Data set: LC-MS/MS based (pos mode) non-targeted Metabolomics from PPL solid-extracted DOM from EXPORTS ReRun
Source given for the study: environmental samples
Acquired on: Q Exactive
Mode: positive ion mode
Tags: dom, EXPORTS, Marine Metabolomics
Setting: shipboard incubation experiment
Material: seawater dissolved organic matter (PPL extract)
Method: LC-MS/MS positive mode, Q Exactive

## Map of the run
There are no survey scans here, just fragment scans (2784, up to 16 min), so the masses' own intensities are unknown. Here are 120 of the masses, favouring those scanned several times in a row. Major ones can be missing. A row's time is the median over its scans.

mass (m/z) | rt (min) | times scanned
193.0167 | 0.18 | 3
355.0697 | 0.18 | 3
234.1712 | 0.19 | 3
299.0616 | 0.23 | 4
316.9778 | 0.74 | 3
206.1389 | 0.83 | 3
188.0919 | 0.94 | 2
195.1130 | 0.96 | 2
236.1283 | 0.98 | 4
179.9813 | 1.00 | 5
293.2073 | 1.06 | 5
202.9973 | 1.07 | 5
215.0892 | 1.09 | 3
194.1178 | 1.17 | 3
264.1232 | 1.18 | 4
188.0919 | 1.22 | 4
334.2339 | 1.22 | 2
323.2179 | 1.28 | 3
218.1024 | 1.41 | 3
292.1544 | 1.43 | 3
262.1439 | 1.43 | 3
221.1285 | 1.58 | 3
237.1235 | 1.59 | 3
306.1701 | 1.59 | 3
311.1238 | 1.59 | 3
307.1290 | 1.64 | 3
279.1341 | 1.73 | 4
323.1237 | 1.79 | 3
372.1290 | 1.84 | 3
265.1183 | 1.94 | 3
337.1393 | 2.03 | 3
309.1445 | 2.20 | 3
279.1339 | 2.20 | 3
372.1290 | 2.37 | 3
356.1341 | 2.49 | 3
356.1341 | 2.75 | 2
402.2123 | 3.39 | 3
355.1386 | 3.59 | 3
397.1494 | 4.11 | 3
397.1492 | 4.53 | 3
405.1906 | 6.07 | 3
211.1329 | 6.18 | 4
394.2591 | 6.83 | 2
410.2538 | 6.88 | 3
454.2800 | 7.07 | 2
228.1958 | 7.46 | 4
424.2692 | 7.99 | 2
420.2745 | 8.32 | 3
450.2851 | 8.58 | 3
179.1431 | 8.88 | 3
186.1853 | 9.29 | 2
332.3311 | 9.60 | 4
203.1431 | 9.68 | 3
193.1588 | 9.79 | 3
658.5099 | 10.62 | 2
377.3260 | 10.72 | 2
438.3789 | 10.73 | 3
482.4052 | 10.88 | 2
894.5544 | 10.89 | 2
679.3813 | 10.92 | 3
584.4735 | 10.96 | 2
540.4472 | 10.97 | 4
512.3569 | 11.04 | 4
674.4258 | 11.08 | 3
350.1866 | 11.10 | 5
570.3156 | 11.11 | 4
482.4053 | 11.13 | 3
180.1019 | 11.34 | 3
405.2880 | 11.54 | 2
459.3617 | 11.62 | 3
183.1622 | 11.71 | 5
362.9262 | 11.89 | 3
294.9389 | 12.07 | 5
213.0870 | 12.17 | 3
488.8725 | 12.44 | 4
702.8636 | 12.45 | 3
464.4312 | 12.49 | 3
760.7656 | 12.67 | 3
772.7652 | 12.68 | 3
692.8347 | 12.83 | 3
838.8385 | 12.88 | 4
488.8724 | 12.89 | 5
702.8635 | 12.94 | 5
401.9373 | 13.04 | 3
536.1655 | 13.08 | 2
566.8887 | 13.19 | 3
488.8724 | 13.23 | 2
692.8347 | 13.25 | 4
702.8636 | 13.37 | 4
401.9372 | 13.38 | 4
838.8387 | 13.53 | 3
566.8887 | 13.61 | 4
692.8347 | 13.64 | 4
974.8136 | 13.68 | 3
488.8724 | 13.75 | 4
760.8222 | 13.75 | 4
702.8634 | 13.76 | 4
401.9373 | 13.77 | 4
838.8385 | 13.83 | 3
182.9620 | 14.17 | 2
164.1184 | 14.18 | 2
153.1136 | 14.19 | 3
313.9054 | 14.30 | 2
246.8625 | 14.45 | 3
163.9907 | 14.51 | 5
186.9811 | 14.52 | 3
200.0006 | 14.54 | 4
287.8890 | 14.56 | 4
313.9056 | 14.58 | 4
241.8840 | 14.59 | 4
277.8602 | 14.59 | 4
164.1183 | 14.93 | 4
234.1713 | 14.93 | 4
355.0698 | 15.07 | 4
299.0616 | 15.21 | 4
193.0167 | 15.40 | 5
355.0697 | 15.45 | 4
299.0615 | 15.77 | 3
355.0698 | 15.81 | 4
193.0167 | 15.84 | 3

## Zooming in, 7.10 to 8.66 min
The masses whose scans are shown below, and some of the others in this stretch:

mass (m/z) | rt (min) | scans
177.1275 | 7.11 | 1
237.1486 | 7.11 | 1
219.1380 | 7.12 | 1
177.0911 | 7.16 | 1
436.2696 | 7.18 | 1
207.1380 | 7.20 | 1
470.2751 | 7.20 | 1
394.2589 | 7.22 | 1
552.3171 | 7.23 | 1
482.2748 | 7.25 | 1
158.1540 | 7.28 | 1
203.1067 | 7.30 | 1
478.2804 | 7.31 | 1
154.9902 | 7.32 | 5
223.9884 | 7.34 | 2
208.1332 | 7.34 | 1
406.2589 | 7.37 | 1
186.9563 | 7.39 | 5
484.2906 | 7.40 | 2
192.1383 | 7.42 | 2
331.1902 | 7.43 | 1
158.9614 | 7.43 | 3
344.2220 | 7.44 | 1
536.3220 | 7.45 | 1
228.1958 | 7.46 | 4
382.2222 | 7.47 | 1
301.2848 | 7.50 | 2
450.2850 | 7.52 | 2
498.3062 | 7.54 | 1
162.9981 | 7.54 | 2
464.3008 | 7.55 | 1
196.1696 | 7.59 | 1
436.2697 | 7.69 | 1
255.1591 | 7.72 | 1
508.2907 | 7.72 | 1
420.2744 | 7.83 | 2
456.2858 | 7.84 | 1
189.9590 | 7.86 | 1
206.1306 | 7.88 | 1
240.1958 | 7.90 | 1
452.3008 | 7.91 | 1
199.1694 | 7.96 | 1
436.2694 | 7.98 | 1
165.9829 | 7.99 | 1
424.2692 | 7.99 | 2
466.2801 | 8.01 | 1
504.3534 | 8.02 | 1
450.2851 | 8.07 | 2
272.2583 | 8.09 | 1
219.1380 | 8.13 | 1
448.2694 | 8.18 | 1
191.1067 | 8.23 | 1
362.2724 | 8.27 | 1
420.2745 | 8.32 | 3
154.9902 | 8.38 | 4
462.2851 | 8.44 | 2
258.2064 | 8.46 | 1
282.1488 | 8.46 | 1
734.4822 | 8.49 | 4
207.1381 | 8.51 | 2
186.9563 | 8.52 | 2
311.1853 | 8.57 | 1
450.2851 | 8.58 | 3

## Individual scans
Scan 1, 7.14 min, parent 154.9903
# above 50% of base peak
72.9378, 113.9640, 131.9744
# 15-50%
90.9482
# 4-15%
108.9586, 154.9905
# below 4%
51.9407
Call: Likely inorganic or metal-containing ion. Estimated probability 0.80.

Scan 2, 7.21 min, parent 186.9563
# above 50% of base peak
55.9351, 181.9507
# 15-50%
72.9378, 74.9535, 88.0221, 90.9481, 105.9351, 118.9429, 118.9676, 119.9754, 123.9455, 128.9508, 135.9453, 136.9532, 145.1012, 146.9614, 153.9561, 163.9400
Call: Likely inorganic or metal-containing ion. Estimated probability 0.80.

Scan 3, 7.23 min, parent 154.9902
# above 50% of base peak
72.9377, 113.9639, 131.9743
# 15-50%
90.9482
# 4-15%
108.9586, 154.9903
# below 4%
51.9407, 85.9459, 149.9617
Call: Likely inorganic or metal-containing ion. Estimated probability 0.80.

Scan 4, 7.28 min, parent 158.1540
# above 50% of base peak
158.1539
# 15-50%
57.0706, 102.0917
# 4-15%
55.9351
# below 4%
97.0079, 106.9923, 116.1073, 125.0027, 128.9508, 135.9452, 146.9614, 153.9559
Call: C9H20NO+; most likely C9H19NO as [M+H]+. No structure assigned. Estimated probability 0.87.
Peak formulas, by exact mass: 57.0706 C4H9+ (loss of C5H11NO); 102.0917 C5H12NO+ (loss of C4H8); 158.1539 precursor
Candidates for C9H19NO [M+H]+, with the chance of each: 3-methyl-N-(2-methylpropyl)butanamide, CC(C)CNC(=O)CC(C)C: 0.06; N-(2-methylpropyl)pentanamide, CCCCC(=O)NCC(C)C: 0.06; N,N-dibutylformamide, CCCCN(C=O)CCCC: 0.05; something else: 0.83

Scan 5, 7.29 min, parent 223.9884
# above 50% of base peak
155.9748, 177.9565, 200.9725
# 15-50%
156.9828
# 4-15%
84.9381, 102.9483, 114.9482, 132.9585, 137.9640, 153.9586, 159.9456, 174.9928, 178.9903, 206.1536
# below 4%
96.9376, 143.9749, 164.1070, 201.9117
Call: Likely inorganic or metal-containing ion. Estimated probability 0.80.

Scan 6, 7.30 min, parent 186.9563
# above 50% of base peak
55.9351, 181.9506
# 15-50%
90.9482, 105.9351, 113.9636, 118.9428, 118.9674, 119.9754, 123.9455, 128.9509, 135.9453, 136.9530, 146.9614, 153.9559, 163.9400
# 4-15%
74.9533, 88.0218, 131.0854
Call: Likely inorganic or metal-containing ion. Estimated probability 0.80.

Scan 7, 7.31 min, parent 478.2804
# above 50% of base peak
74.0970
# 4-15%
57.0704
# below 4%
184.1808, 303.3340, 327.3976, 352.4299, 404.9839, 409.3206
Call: Formula candidates: C26H40NO7+, score 0.40. Small ions: 74.0970 C4H12N+, 57.0704 C4H9+.

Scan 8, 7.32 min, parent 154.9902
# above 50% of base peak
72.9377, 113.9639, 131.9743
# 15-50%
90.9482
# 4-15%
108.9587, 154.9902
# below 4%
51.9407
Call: Likely inorganic or metal-containing ion. Estimated probability 0.80.

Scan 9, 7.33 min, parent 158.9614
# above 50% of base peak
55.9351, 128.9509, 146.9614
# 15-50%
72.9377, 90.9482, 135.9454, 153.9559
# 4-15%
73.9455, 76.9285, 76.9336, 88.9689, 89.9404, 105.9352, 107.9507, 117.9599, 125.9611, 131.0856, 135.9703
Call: Likely salt cluster ion. Estimated probability 0.80.

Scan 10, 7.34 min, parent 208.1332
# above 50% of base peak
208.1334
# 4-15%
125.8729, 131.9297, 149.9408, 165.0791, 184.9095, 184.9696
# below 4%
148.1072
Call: Likely inorganic or metal-containing ion. Estimated probability 0.80.

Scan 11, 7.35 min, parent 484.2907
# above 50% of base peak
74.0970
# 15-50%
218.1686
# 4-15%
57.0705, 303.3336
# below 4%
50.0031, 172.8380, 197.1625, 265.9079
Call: Small ions: 74.0970 C4H12N+, 57.0705 C4H9+.

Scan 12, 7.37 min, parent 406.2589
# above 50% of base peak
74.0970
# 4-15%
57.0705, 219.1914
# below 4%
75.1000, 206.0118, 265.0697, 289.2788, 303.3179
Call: Tentative composition C23H36NO5+. This ion alone may not settle the call. Estimated probability 0.70.
Peak formulas, by exact mass: 57.0705 C4H9+; 74.0970 C4H12N+

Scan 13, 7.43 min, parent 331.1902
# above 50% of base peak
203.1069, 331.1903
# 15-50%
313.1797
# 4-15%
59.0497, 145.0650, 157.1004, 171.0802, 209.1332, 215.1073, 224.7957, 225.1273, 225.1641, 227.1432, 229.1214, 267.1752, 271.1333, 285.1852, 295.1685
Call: Likely 15-Hydroxy-7-oxodehydroabietic acid, CC(C)(O)c1ccc2c(c1)C(=O)CC1C(C)(C(=O)O)CCCC21C (C20H26O4, [M+H]+). Estimated probability 0.75.
Peak formulas, by exact mass: 59.0497 C3H7O+; 145.0650 C10H9O+ (loss of C10H18O3); 171.0802 C12H11O+ (loss of C8H16O3); 203.1069 C13H15O2+ (loss of C7H12O2); 209.1332 C16H17+ (loss of C4H10O4); 215.1073 C14H15O2+ (loss of C6H12O2); 225.1273 C16H17O+ (loss of C4H10O3); 225.1641 C17H21+ (loss of C3H6O4); 227.1432 C16H19O+ (loss of C4H8O3); 267.1752 C19H23O+ (loss of CH2O2 + H2O); 271.1333 C17H19O3+ (*c1ccc2c(c1)C(=O)CC1C(C)(C(=O)O)CCCC21C); 285.1852 C19H25O2+ (loss of CH2O2); 313.1797 C20H25O3+ (loss of H2O); 331.1903 precursor
Candidates for C20H26O4 [M+H]+, with the chance of each: 15-Hydroxy-7-oxodehydroabietic acid, CC(C)(O)c1ccc2c(c1)C(=O)CC1C(C)(C(=O)O)CCCC21C: 0.75; something else: 0.25

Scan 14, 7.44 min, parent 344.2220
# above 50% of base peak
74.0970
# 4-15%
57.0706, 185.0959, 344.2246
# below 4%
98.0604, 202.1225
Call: Tentative composition C21H30NO3+. Estimated probability 0.85.
Peak formulas, by exact mass: 57.0706 C4H9+; 74.0970 C4H12N+; 185.0959 C13H13O+ (loss of C8H17NO2); 344.2246 precursor

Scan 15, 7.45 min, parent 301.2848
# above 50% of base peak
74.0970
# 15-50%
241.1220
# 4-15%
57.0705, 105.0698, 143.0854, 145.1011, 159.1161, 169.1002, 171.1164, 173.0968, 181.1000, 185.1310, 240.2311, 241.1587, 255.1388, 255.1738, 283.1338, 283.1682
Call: Tentative composition C17H37N2O2+. A better scan would help confirm this. Estimated probability 0.84.
Peak formulas, by exact mass: 57.0705 C4H9+; 74.0970 C4H12N+; 105.0698 C8H9+; 145.1011 C11H13+

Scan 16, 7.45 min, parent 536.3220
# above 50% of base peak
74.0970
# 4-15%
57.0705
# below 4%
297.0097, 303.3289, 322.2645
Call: Formula candidates: C29H46NO8+, score 0.38. Small ions: 74.0970 C4H12N+.

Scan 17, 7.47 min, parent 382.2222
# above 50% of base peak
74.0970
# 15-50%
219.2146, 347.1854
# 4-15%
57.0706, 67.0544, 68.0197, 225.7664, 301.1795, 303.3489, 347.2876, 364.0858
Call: Tentative composition C20H32NO6+. Estimated probability 0.82.
Peak formulas, by exact mass: 57.0706 C4H9+; 67.0544 C5H7+; 347.1854 C20H27O5+ (loss of H2O + NH3)

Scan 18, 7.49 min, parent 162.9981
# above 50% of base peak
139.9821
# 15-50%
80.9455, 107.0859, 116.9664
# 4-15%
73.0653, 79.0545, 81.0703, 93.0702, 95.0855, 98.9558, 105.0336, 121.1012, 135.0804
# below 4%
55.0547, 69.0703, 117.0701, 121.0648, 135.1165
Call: Likely inorganic or metal-containing ion. A better scan would help confirm this. Estimated probability 0.78.

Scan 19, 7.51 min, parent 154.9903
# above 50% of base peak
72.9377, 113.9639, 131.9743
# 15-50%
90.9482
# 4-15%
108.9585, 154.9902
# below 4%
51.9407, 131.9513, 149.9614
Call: Likely inorganic or metal-containing ion. Estimated probability 0.80.

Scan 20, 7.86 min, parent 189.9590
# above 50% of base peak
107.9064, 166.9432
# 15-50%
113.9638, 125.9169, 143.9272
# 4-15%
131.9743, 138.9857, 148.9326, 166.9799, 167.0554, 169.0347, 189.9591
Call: Likely inorganic or metal-containing ion. Estimated probability 0.80.

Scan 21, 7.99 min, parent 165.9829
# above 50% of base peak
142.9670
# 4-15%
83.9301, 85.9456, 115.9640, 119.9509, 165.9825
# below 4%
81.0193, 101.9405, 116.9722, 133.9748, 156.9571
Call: Likely inorganic or metal-containing ion. Estimated probability 0.80.

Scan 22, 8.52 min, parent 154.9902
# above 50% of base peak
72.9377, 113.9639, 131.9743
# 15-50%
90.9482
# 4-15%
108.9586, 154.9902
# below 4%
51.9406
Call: Likely inorganic or metal-containing ion. Estimated probability 0.80.

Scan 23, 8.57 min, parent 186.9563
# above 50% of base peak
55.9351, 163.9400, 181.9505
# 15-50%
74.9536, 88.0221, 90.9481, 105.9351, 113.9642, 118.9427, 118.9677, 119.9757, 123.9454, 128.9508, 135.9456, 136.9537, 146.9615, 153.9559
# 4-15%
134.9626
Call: Likely inorganic or metal-containing ion. Estimated probability 0.80.

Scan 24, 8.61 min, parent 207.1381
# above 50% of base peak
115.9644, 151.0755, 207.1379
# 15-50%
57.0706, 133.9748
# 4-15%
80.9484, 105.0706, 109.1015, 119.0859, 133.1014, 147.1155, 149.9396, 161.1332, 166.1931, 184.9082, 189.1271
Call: C13H19O2+; most likely C13H18O2 as [M+H]+. No structure assigned. Estimated probability 0.76.
Peak formulas, by exact mass: 57.0706 C4H9+ (loss of C9H10O2); 105.0706 C8H9+ (loss of C5H10O2); 109.1015 C8H13+ (loss of C5H6O2); 119.0859 C9H11+ (loss of C4H8O2); 133.1014 C10H13+ (loss of C3H6O2); 151.0755 C9H11O2+ (loss of C4H8); 161.1332 C12H17+ (loss of CH2O2); 189.1271 C13H17O+ (loss of H2O); 207.1379 precursor

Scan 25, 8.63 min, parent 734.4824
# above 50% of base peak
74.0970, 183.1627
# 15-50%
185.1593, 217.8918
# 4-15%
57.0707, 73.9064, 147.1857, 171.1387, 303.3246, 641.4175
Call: Small ions: 171.1387 C10H19O2+, 74.0970 C4H12N+.

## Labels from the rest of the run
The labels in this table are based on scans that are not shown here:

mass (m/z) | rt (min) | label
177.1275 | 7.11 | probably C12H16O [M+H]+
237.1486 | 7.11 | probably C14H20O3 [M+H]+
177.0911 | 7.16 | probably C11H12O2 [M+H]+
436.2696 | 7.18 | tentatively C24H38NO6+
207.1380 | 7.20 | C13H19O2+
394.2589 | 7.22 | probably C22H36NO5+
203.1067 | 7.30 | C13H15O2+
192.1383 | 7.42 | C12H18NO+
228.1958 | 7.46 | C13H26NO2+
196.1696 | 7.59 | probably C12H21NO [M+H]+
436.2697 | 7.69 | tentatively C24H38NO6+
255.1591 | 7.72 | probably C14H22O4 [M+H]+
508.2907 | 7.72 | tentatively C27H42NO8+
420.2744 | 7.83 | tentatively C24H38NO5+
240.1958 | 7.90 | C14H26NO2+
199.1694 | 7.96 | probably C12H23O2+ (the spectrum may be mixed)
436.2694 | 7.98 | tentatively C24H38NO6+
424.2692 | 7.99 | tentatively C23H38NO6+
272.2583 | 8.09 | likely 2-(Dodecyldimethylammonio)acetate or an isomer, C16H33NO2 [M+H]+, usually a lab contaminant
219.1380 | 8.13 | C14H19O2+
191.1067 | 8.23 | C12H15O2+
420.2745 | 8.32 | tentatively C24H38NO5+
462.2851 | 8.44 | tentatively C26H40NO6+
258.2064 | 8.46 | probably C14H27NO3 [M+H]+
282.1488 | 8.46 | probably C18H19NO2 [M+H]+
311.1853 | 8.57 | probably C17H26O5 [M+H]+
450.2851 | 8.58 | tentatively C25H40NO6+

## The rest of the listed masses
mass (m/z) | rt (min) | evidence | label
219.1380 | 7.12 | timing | probably [M+H-H2O]+ of the molecule that gives 237.1486 (C14H20O3)
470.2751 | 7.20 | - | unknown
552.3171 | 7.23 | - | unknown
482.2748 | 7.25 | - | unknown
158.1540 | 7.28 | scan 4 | probably C9H19NO [M+H]+
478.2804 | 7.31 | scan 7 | unknown
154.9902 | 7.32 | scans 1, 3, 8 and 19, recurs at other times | probably an inorganic or metal-containing ion (perhaps background, or a peak's tail)
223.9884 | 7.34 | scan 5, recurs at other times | probably an inorganic or metal-containing ion (perhaps background, or a peak's tail)
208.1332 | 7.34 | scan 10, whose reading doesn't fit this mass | unknown
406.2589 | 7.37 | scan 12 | tentatively C23H36NO5+
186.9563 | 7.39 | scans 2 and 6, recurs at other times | probably an inorganic or metal-containing ion (perhaps background, or a peak's tail)
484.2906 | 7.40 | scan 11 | unknown
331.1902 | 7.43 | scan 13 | likely 15-Hydroxy-7-oxodehydroabietic acid, C20H26O4 [M+H]+
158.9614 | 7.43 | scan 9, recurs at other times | probably a salt cluster ion (perhaps background, or a peak's tail)
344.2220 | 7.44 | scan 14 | tentatively C21H30NO3+
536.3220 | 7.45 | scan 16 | unknown
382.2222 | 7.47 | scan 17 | tentatively C20H32NO6+
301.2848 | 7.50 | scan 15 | tentatively C17H37N2O2+
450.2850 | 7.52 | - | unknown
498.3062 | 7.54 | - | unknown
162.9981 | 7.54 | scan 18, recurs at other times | probably an inorganic or metal-containing ion (perhaps background, or a peak's tail)
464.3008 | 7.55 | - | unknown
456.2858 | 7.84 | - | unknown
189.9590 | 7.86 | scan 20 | probably an inorganic or metal-containing ion
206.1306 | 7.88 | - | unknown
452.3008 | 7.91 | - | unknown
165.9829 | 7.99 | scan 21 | probably an inorganic or metal-containing ion
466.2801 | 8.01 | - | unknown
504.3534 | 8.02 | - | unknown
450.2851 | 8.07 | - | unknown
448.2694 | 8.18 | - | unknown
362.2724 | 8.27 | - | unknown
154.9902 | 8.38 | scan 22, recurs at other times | probably an inorganic or metal-containing ion (perhaps background, or a peak's tail)
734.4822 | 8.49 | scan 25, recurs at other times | unknown (perhaps background, or a peak's tail)
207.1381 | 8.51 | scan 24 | probably C13H18O2 [M+H]+
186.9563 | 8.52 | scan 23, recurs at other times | probably an inorganic or metal-containing ion (perhaps background, or a peak's tail)

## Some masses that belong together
- At 7.11 min, 2 masses probably come from one molecule, C14H20O3: 237.1486 [M+H]+ and 219.1380 [M+H-H2O]+.